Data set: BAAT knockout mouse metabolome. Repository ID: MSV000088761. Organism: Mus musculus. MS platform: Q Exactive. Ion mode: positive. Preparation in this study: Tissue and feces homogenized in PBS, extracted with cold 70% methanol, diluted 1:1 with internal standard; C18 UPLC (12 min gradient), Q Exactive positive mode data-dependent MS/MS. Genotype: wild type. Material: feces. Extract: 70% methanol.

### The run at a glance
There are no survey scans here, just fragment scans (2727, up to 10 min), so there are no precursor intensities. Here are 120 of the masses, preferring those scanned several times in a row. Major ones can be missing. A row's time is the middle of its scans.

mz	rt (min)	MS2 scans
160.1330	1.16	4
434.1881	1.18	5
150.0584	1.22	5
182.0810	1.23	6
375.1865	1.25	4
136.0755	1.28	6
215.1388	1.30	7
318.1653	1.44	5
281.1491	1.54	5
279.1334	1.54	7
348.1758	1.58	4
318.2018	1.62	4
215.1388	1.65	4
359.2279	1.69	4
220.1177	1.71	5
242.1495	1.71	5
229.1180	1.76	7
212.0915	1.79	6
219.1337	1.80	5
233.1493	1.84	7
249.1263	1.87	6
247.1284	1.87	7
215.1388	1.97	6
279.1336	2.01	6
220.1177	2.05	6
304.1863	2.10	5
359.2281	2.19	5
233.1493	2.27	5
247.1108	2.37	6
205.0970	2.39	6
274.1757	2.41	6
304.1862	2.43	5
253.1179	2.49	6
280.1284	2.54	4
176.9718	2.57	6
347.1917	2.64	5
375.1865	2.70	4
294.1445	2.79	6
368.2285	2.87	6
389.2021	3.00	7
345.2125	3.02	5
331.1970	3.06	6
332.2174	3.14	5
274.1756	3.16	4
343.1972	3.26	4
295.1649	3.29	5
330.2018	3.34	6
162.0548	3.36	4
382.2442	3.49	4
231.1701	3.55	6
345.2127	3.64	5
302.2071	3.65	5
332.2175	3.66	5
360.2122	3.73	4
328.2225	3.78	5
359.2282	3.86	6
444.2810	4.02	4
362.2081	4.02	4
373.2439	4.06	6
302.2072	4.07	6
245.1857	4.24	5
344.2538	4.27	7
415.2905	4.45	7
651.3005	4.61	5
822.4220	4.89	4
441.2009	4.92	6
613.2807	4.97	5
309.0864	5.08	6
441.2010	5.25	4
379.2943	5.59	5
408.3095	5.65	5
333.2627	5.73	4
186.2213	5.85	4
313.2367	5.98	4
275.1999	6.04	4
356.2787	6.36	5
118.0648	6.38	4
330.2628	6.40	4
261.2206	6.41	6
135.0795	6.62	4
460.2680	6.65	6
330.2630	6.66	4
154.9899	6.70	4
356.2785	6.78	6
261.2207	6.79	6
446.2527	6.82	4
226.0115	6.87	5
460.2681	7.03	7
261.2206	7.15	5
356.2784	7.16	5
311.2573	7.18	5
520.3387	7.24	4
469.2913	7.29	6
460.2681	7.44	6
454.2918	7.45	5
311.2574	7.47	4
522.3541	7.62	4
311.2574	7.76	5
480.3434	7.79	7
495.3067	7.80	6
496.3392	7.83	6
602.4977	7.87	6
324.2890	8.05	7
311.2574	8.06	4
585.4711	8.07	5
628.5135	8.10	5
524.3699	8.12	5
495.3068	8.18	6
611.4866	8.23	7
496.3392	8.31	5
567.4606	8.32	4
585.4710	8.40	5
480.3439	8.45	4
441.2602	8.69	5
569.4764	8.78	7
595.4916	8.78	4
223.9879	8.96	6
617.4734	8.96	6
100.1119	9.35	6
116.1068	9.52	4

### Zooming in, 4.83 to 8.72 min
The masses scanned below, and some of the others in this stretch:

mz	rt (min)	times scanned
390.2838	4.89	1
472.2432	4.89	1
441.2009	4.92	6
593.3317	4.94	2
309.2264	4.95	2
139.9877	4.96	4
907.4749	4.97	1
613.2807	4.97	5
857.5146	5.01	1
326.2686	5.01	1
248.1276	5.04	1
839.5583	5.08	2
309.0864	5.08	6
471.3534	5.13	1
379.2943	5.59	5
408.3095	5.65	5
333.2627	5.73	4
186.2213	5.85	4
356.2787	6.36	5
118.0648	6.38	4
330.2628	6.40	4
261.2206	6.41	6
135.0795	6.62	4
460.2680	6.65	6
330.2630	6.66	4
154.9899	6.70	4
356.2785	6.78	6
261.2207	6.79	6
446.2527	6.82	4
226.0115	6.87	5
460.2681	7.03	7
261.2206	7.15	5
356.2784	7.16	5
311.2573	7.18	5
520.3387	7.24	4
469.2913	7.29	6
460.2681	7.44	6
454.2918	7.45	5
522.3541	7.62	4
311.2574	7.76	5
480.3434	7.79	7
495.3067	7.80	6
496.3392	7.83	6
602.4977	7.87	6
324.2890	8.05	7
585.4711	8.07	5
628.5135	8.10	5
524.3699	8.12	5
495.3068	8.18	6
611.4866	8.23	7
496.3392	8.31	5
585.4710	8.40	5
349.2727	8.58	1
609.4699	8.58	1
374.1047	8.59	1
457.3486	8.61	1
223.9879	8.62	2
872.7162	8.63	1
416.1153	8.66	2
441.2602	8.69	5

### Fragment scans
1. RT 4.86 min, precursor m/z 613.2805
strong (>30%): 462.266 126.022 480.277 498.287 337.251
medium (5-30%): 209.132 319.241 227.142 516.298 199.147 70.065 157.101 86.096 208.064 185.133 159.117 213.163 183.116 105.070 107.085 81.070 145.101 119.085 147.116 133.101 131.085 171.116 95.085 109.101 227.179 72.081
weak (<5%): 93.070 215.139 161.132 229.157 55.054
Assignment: The ion is C26H49N2O10S2+. Likely class: Steroids and steroid derivatives.
Peak formulas, by exact mass:
- 55.054 C4H7+
- 70.065 C4H8N+
- 72.081 C4H10N+
- 81.070 C6H9+
- 86.096 C5H12N+
- 93.070 C7H9+
- 95.085 C7H11+
- 105.070 C8H9+
- 107.085 C8H11+
- 109.101 C8H13+
- 119.085 C9H11+
- 126.022 C2H8NO3S+
- 131.085 C10H11+
- 133.101 C10H13+
- 145.101 C11H13+
- 147.116 C11H15+
- 157.101 C12H13+
- 159.117 C12H15+
- 161.132 C12H17+
- 171.116 C13H15+
- 183.116 C14H15+
- 185.133 C14H17+
- 199.147 C15H19+
- 208.064 C7H14NO4S+
- 213.163 C16H21+
- 215.139 C10H19N2O3+
- 227.142 C16H19O+
- 227.179 C17H23+
- 516.298 C26H46NO7S+ (loss of H3NO3S)

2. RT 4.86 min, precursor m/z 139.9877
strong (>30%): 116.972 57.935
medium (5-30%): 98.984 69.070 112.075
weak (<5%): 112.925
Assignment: Likely inorganic or metal-containing ion.

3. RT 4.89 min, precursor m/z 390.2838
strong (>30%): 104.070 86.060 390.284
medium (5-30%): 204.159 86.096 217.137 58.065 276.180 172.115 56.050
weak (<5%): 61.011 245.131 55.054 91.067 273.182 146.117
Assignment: Best ion formula, uncertain: C20H40NO6+. This scan alone may not settle the call.
Peak formulas, by exact mass:
- 56.050 C3H6N+
- 58.065 C3H8N+
- 86.060 C4H8NO+
- 86.096 C5H12N+
- 104.070 C4H10NO2+
- 204.159 C10H22NO3+
- 276.180 C13H26NO5+
- 390.284 precursor

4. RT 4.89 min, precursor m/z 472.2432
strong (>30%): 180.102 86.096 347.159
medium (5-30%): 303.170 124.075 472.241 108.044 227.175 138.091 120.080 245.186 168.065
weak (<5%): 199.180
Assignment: Best ion formula, uncertain: C25H34N3O6+. This ion alone may not settle the call.
Peak formulas, by exact mass:
- 86.096 C5H12N+
- 108.044 C6H6NO+
- 120.080 C8H10N+
- 124.075 C7H10NO+
- 138.091 C8H12NO+
- 168.065 C8H10NO3+
- 180.102 C10H14NO2+
- 227.175 C12H23N2O2+
- 245.186 C12H25N2O3+
- 303.170 C17H23N2O3+
- 347.159 C18H23N2O5+
- 472.241 precursor

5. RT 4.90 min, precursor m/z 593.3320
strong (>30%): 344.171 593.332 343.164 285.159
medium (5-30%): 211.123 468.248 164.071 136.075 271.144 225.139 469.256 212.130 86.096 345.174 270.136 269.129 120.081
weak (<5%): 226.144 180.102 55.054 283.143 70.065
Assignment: Likely formula C33H44N4O6 ([M+H]+, ion C33H45N4O6+). Likely class: Tetrapyrroles and derivatives.
Structure candidates for C33H44N4O6 [M+H]+, most likely first:
- CCC1=C(C)C(CC2=NC(=Cc3[nH]c(CC4NC(=O)C(C)C4CC)c(C)c3CCC(=O)O)C(CCC(=O)O)=C2C)NC1=O (in silico): 0.17
- none of these: 0.83
Peak formulas, by exact mass:
- 86.096 C5H12N+
- 120.081 C8H10N+
- 136.075 C8H10NO+
- 164.071 C9H10NO2+
- 211.123 C14H15N2+
- 225.139 C15H17N2+
- 269.129 C16H17N2O2+
- 271.144 C16H19N2O2+
- 285.159 C17H21N2O2+
- 343.164 C19H23N2O4+
- 344.171 C19H24N2O4+•
- 468.248 C26H34N3O5+
- 593.332 precursor

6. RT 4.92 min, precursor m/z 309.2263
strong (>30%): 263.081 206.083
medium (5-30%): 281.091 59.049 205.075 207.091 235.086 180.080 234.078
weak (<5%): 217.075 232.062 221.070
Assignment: Best ion formula, uncertain: C15H33O6+. Much of the strong signal is not assigned to this ion.

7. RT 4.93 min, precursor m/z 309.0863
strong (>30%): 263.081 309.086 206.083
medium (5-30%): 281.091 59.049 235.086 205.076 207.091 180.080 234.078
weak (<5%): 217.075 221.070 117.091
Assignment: [M+H]+ of C17H12N2O4, probably Flazin, O=C(O)c1cc2c([nH]c3ccccc32)c(-c2ccc(CO)o2)n1. Likely class: Harmala alkaloids.
Structure candidates for C17H12N2O4 [M+H]+, most likely first:
- Flazin, O=C(O)c1cc2c([nH]c3ccccc32)c(-c2ccc(CO)o2)n1: 0.70
- none of these: 0.30
Peak formulas, by exact mass:
- 180.080 C13H10N+
- 205.076 C14H9N2+
- 206.083 C14H10N2+•
- 207.091 C14H11N2+
- 217.075 C15H9N2+ (loss of C2H4O4)
- 235.086 C15H11N2O+ (loss of C2H2O3)
- 263.081 C16H11N2O2+ (loss of CH2O2)
- 281.091 C16H13N2O3+ (loss of CO)
- 309.086 precursor

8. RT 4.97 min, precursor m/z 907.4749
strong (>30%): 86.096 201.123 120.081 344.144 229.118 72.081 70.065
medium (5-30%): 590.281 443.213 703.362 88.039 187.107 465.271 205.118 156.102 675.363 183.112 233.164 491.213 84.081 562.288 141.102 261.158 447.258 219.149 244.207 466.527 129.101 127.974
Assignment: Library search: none. Formula: undetermined. Fragments with one fitting formula: 156.102 C8H14NO2+, 141.102 C7H13N2O+, 120.081 C8H10N+, 88.039 C3H6NO2+, 86.096 C5H12N+, 84.081 C5H10N+, 72.081 C4H10N+, 70.065 C4H8N+. Possible markers: 120.081 (phenylalanine immonium), 86.096 (leucine or isoleucine immonium), 70.065 (proline immonium).

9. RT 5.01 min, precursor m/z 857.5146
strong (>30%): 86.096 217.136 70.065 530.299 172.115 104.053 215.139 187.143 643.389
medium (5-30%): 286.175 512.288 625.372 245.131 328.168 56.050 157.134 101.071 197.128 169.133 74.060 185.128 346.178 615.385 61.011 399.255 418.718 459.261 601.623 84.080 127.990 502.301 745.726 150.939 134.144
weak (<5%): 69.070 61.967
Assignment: Best ion formula, uncertain: C40H73N8O10S+.
Peak formulas, by exact mass:
- 56.050 C3H6N+
- 61.011 C2H5S+
- 69.070 C5H9+
- 70.065 C4H8N+
- 74.060 C3H8NO+
- 84.080 C5H10N+
- 86.096 C5H12N+
- 101.071 C4H9N2O+
- 104.053 C4H10NS+
- 127.990 C3H2N3OS+
- 157.134 C8H17N2O+
- 169.133 C9H17N2O+
- 172.115 C9H18NS+
- 185.128 C9H17N2O2+
- 187.143 C9H19N2O2+
- 215.139 C10H19N2O3+
- 217.136 C10H21N2OS+
- 286.175 C13H24N3O4+

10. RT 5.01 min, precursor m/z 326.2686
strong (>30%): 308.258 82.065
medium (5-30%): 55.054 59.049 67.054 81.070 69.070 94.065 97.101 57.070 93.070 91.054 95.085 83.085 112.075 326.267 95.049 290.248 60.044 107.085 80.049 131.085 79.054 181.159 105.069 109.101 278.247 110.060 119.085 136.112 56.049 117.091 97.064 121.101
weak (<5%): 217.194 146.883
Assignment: A weak lead: SPB 19:3;O3, C19H35NO3, [M+H]+.
Peak formulas, by exact mass:
- 55.054 C4H7+
- 56.049 C3H6N+
- 57.070 C4H9+
- 59.049 C3H7O+
- 60.044 C2H6NO+
- 67.054 C5H7+
- 69.070 C5H9+
- 79.054 C6H7+
- 80.049 C5H6N+
- 81.070 C6H9+
- 82.065 C5H8N+
- 83.085 C6H11+
- 91.054 C7H7+
- 93.070 C7H9+
- 94.065 C6H8N+
- 95.049 C6H7O+
- 95.085 C7H11+
- 97.064 C6H9O+
- 97.101 C7H13+
- 105.069 C8H9+
- 107.085 C8H11+
- 109.101 C8H13+
- 110.060 C6H8NO+
- 112.075 C6H10NO+
- 117.091 C6H13O2+
- 119.085 C9H11+
- 121.101 C9H13+
- 131.085 C10H11+
- 136.112 C9H14N+
- 181.159 C12H21O+
- 217.194 C16H25+
- 278.247 C18H32NO+ (loss of CH4O2)
- 290.248 C19H32NO+ (loss of 2 H2O)
- 308.258 C19H34NO2+ (loss of H2O)
- 326.267 precursor

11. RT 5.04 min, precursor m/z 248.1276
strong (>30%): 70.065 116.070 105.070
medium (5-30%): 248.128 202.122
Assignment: Tentatively 1-(3-phenylpropanoyl)pyrrolidine-2-carboxylic acid, O=C(O)C1CCCN1C(=O)CCc1ccccc1 (C14H17NO3, [M+H]+). Likely class: Carboxylic acids and derivatives.
Structure candidates for C14H17NO3 [M+H]+, most likely first:
- 1-(3-phenylpropanoyl)pyrrolidine-2-carboxylic acid, O=C(O)C1CCCN1C(=O)CCc1ccccc1: 0.69
- none of these: 0.31
Peak formulas, by exact mass:
- 70.065 C4H8N+
- 105.070 C8H9+
- 116.070 C5H10NO2+
- 202.122 C13H16NO+ (loss of CH2O2)
- 248.128 precursor

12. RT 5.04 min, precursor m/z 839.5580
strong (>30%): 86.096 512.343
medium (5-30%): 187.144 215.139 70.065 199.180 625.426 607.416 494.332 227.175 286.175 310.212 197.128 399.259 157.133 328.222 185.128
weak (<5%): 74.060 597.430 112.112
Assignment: Likely formula C41H74N8O10 ([M+H]+, ion C41H75N8O10+).
Peak formulas, by exact mass:
- 70.065 C4H8N+
- 74.060 C3H8NO+
- 86.096 C5H12N+
- 157.133 C8H17N2O+
- 185.128 C9H17N2O2+
- 187.144 C9H19N2O2+
- 197.128 C10H17N2O2+
- 199.180 C11H23N2O+
- 215.139 C10H19N2O3+
- 227.175 C12H23N2O2+
- 286.175 C13H24N3O4+
- 310.212 C16H28N3O3+
- 328.222 C16H30N3O4+
- 625.426 C31H57N6O7+

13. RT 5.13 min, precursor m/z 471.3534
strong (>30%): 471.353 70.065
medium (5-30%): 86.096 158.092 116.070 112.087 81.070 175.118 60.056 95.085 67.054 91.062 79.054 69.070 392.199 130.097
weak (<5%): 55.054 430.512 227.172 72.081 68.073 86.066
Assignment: Likely formula C24H46N4O5 ([M+H]+, ion C24H47N4O5+).
Structure candidates for C24H46N4O5 [M+H]+, most likely first:
- N=C(N)NCCCC(NC(=O)CCCCCCCC1OC1CCCCCCCCO)C(=O)O (in silico): 0.05
- N=C(N)NCCCC(NC(=O)CCCCCCCCCCCCCCCCC(=O)O)C(=O)O (in silico): 0.05
- none of these: 0.90
Peak formulas, by exact mass:
- 55.054 C4H7+
- 67.054 C5H7+
- 69.070 C5H9+
- 70.065 C4H8N+
- 72.081 C4H10N+
- 79.054 C6H7+
- 81.070 C6H9+
- 86.096 C5H12N+
- 95.085 C7H11+
- 112.087 C5H10N3+
- 116.070 C5H10NO2+
- 130.097 C5H12N3O+
- 158.092 C6H12N3O2+
- 175.118 C6H15N4O2+
- 471.353 precursor

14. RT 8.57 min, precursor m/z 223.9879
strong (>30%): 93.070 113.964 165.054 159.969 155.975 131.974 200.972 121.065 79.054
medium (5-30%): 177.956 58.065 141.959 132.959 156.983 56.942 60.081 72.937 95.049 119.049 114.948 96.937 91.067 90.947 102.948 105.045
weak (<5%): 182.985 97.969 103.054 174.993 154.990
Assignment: Likely inorganic or metal-containing ion.

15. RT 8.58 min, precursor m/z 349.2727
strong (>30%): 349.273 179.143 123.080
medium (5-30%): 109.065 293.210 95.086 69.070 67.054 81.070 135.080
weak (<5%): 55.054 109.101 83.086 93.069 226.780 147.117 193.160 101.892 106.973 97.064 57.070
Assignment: [M+H]+ of C22H36O3; a weak lead is 12,15-Epoxy-13,14-dimethyleicosa-10,12,14-trienoic acid, CCCCCc1oc(C=CCCCCCCCCC(=O)O)c(C)c1C or something close to it. Likely class: Fatty Acyls.
Peak formulas, by exact mass:
- 55.054 C4H7+
- 57.070 C4H9+
- 67.054 C5H7+
- 69.070 C5H9+
- 81.070 C6H9+
- 83.086 C6H11+
- 93.069 C7H9+
- 95.086 C7H11+
- 97.064 C6H9O+
- 109.065 C7H9O+
- 109.101 C8H13+
- 123.080 C8H11O+
- 135.080 C9H11O+
- 147.117 C11H15+
- 179.143 C12H19O+
- 293.210 C18H29O3+ (loss of C4H8)
- 349.273 precursor

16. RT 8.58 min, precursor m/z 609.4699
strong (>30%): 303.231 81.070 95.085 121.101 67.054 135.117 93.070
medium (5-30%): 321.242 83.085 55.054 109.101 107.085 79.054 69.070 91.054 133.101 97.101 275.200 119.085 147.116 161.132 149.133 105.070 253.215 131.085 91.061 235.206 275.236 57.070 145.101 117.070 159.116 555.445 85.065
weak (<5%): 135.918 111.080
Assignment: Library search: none. Formula candidates: C36H65O7+, score 0.62. The first would be C36H64O7 as [M+H]+. If C36H65O7+: fragment formulas: 321.242 C20H33O3+, 303.231 C20H31O2+, 275.236 C19H31O+, 275.200 C18H27O2+, 253.215 C16H29O2+, 235.206 C16H27O+, 161.132 C12H17+, 159.116 C12H15+, 149.133 C11H17+, 147.116 C11H15+, 145.101 C11H13+, 135.117 C10H15+, 133.101 C10H13+, 131.085 C10H11+, 121.101 C9H13+, 119.085 C9H11+, 117.070 C9H9+, 111.080 C7H11O+, 109.101 C8H13+, 107.085 C8H11+, 105.070 C8H9+, 97.101 C7H13+, 95.085 C7H11+, 93.070 C7H9+, 91.054 C7H7+, 85.065 C5H9O+, 83.085 C6H11+, 81.070 C6H9+, 79.054 C6H7+, 69.070 C5H9+, 67.054 C5H7+, 57.070 C4H9+, 55.054 C4H7+.

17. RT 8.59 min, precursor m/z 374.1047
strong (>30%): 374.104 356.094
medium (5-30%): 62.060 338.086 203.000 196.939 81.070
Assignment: Likely formula C13H21NO10 ([M+Na]+, ion C13H21NNaO10+). This scan alone may not settle the call.
Structure candidates for C13H21NO10 [M+Na]+, most likely first:
- N-Acetyl-9-O-acetylneuraminic acid, CC(=O)NC1C(O)CC(O)(C(=O)O)OC1C(O)C(O)COC(C)=O: 0.29
- CC(=O)NC1C(O)CC(O)(C(=O)O)OC1C(O)C(O)C(O)C(C)=O: 0.09
- CC(=O)NC1C(O)CC(O)(C(=O)O)OC1C(O)C(CO)OC(C)=O: 0.06
- CC(=O)NC1C(C(O)C(O)CO)OC(O)(C(=O)O)CC1(O)C(C)=O: 0.05
- CC(=O)N(C(C)=O)C1C(O)CC(O)(C(=O)O)OC1C(O)C(O)CO: 0.05
- none of these: 0.46
Peak formulas, by exact mass:
- 62.060 C2H8NO+
- 81.070 C6H9+
- 356.094 C13H19NNaO9+ (loss of H2O)
- 374.104 precursor

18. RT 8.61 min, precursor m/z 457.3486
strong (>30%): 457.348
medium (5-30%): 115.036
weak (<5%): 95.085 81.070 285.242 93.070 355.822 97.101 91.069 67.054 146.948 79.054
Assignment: Likely formula C24H50O6 ([M+Na]+, ion C24H50NaO6+). This ion alone may not settle the call.
Peak formulas, by exact mass:
- 67.054 C5H7+
- 79.054 C6H7+
- 81.070 C6H9+
- 93.070 C7H9+
- 95.085 C7H11+
- 97.101 C7H13+
- 115.036 C3H8NaO3+
- 285.242 C17H33O3+
- 457.348 precursor

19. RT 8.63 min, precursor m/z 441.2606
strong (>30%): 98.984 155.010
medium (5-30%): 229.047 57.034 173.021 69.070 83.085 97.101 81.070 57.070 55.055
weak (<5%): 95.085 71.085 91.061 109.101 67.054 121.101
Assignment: A weak lead: LPG O-14:1, C20H41O8P, [M+H]+.
Peak formulas, by exact mass:
- 55.055 C4H7+
- 57.034 C3H5O+
- 57.070 C4H9+
- 69.070 C5H9+
- 71.085 C5H11+
- 81.070 C6H9+
- 83.085 C6H11+
- 95.085 C7H11+
- 97.101 C7H13+
- 98.984 H4O4P+
- 155.010 C3H8O5P+
- 173.021 C3H10O6P+
- 229.047 C6H14O7P+

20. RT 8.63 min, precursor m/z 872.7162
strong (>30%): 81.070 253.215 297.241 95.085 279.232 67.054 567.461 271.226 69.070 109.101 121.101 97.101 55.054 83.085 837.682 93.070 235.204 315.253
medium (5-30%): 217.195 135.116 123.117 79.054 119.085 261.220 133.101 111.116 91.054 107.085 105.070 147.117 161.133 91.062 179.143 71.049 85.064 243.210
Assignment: Best ion formula, uncertain: C50H98NO10+.
Peak formulas, by exact mass:
- 55.054 C4H7+
- 67.054 C5H7+
- 69.070 C5H9+
- 71.049 C4H7O+
- 79.054 C6H7+
- 81.070 C6H9+
- 83.085 C6H11+
- 85.064 C5H9O+
- 91.054 C7H7+
- 93.070 C7H9+
- 95.085 C7H11+
- 97.101 C7H13+
- 105.070 C8H9+
- 107.085 C8H11+
- 109.101 C8H13+
- 111.116 C8H15+
- 119.085 C9H11+
- 121.101 C9H13+
- 123.117 C9H15+
- 133.101 C10H13+
- 135.116 C10H15+
- 147.117 C11H15+
- 161.133 C12H17+
- 179.143 C12H19O+
- 217.195 C16H25+
- 235.204 C16H27O+
- 243.210 C18H27+
- 253.215 C16H29O2+
- 261.220 C18H29O+
- 271.226 C16H31O3+
- 279.232 C18H31O2+
- 297.241 C18H33O3+
- 315.253 C18H35O4+
- 567.461 C34H63O6+
- 837.682 C50H93O9+ (loss of H2O + NH3)

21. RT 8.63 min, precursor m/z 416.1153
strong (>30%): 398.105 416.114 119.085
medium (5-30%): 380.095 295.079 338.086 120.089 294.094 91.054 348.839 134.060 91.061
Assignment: Likely formula C15H23NO11 ([M+Na]+, ion C15H23NNaO11+). This ion alone may not settle the call.
Peak formulas, by exact mass:
- 91.054 C7H7+
- 119.085 C9H11+
- 134.060 C8H8NO+
- 294.094 C12H17NNaO6+
- 295.079 C12H16NaO7+
- 338.086 C15H16NO8+
- 398.105 C15H21NNaO10+ (loss of H2O)
- 416.114 precursor

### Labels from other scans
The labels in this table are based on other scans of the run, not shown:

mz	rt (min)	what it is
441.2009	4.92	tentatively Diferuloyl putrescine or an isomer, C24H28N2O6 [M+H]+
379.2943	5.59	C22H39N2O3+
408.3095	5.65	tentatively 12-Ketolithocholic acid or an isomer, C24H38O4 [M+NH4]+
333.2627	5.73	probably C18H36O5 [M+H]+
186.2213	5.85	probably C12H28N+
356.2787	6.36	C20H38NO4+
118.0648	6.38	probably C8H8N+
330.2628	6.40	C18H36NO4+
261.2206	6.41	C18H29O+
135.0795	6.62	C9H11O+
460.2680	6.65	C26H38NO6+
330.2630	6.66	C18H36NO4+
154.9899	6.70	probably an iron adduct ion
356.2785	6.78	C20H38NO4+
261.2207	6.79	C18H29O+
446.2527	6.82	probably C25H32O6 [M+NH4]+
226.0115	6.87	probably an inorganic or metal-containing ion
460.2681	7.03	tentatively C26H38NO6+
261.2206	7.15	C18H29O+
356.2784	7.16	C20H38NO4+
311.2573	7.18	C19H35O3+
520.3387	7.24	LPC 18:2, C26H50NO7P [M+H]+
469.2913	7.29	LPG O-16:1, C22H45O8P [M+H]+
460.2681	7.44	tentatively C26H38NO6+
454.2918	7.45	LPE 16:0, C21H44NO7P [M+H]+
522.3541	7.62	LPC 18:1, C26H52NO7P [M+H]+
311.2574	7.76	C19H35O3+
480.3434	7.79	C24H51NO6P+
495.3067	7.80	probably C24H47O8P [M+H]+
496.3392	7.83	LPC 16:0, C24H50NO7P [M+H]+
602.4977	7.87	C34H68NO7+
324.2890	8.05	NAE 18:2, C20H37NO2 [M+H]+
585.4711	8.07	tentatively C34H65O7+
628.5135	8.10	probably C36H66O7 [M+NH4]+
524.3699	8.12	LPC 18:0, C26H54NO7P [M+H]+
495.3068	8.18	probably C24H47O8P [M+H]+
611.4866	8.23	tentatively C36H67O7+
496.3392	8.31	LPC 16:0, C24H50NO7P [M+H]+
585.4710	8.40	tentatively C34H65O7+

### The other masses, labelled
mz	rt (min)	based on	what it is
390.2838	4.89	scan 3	tentatively C20H40NO6+
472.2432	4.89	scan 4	tentatively C25H34N3O6+
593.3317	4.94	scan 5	probably C33H44N4O6 [M+H]+
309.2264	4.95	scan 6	tentatively C15H33O6+ (the spectrum may be mixed)
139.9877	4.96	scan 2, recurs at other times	probably an inorganic or metal-containing ion (perhaps background, or a peak's tail)
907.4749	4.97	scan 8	unassigned
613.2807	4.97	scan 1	C26H49N2O10S2+
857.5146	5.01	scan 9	tentatively C40H73N8O10S+
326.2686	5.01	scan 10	tentatively SPB 19:3;O3, C19H35NO3 [M+H]+
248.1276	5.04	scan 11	tentatively 1-(3-phenylpropanoyl)pyrrolidine-2-carboxylic acid, C14H17NO3 [M+H]+
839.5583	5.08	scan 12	probably C41H74N8O10 [M+H]+
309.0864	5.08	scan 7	likely Flazin, C17H12N2O4 [M+H]+
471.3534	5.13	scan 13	probably C24H46N4O5 [M+H]+
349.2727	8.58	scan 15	tentatively 12,15-Epoxy-13,14-dimethyleicosa-10,12,14-trienoic acid or an isomer, C22H36O3 [M+H]+
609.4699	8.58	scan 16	unassigned
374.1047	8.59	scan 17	probably C13H21NO10 [M+Na]+
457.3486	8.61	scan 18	probably C24H50O6 [M+Na]+
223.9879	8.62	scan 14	probably an inorganic or metal-containing ion
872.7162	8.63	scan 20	tentatively C50H98NO10+
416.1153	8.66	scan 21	probably C15H23NO11 [M+Na]+
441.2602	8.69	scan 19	tentatively LPG O-14:1, C20H41O8P [M+H]+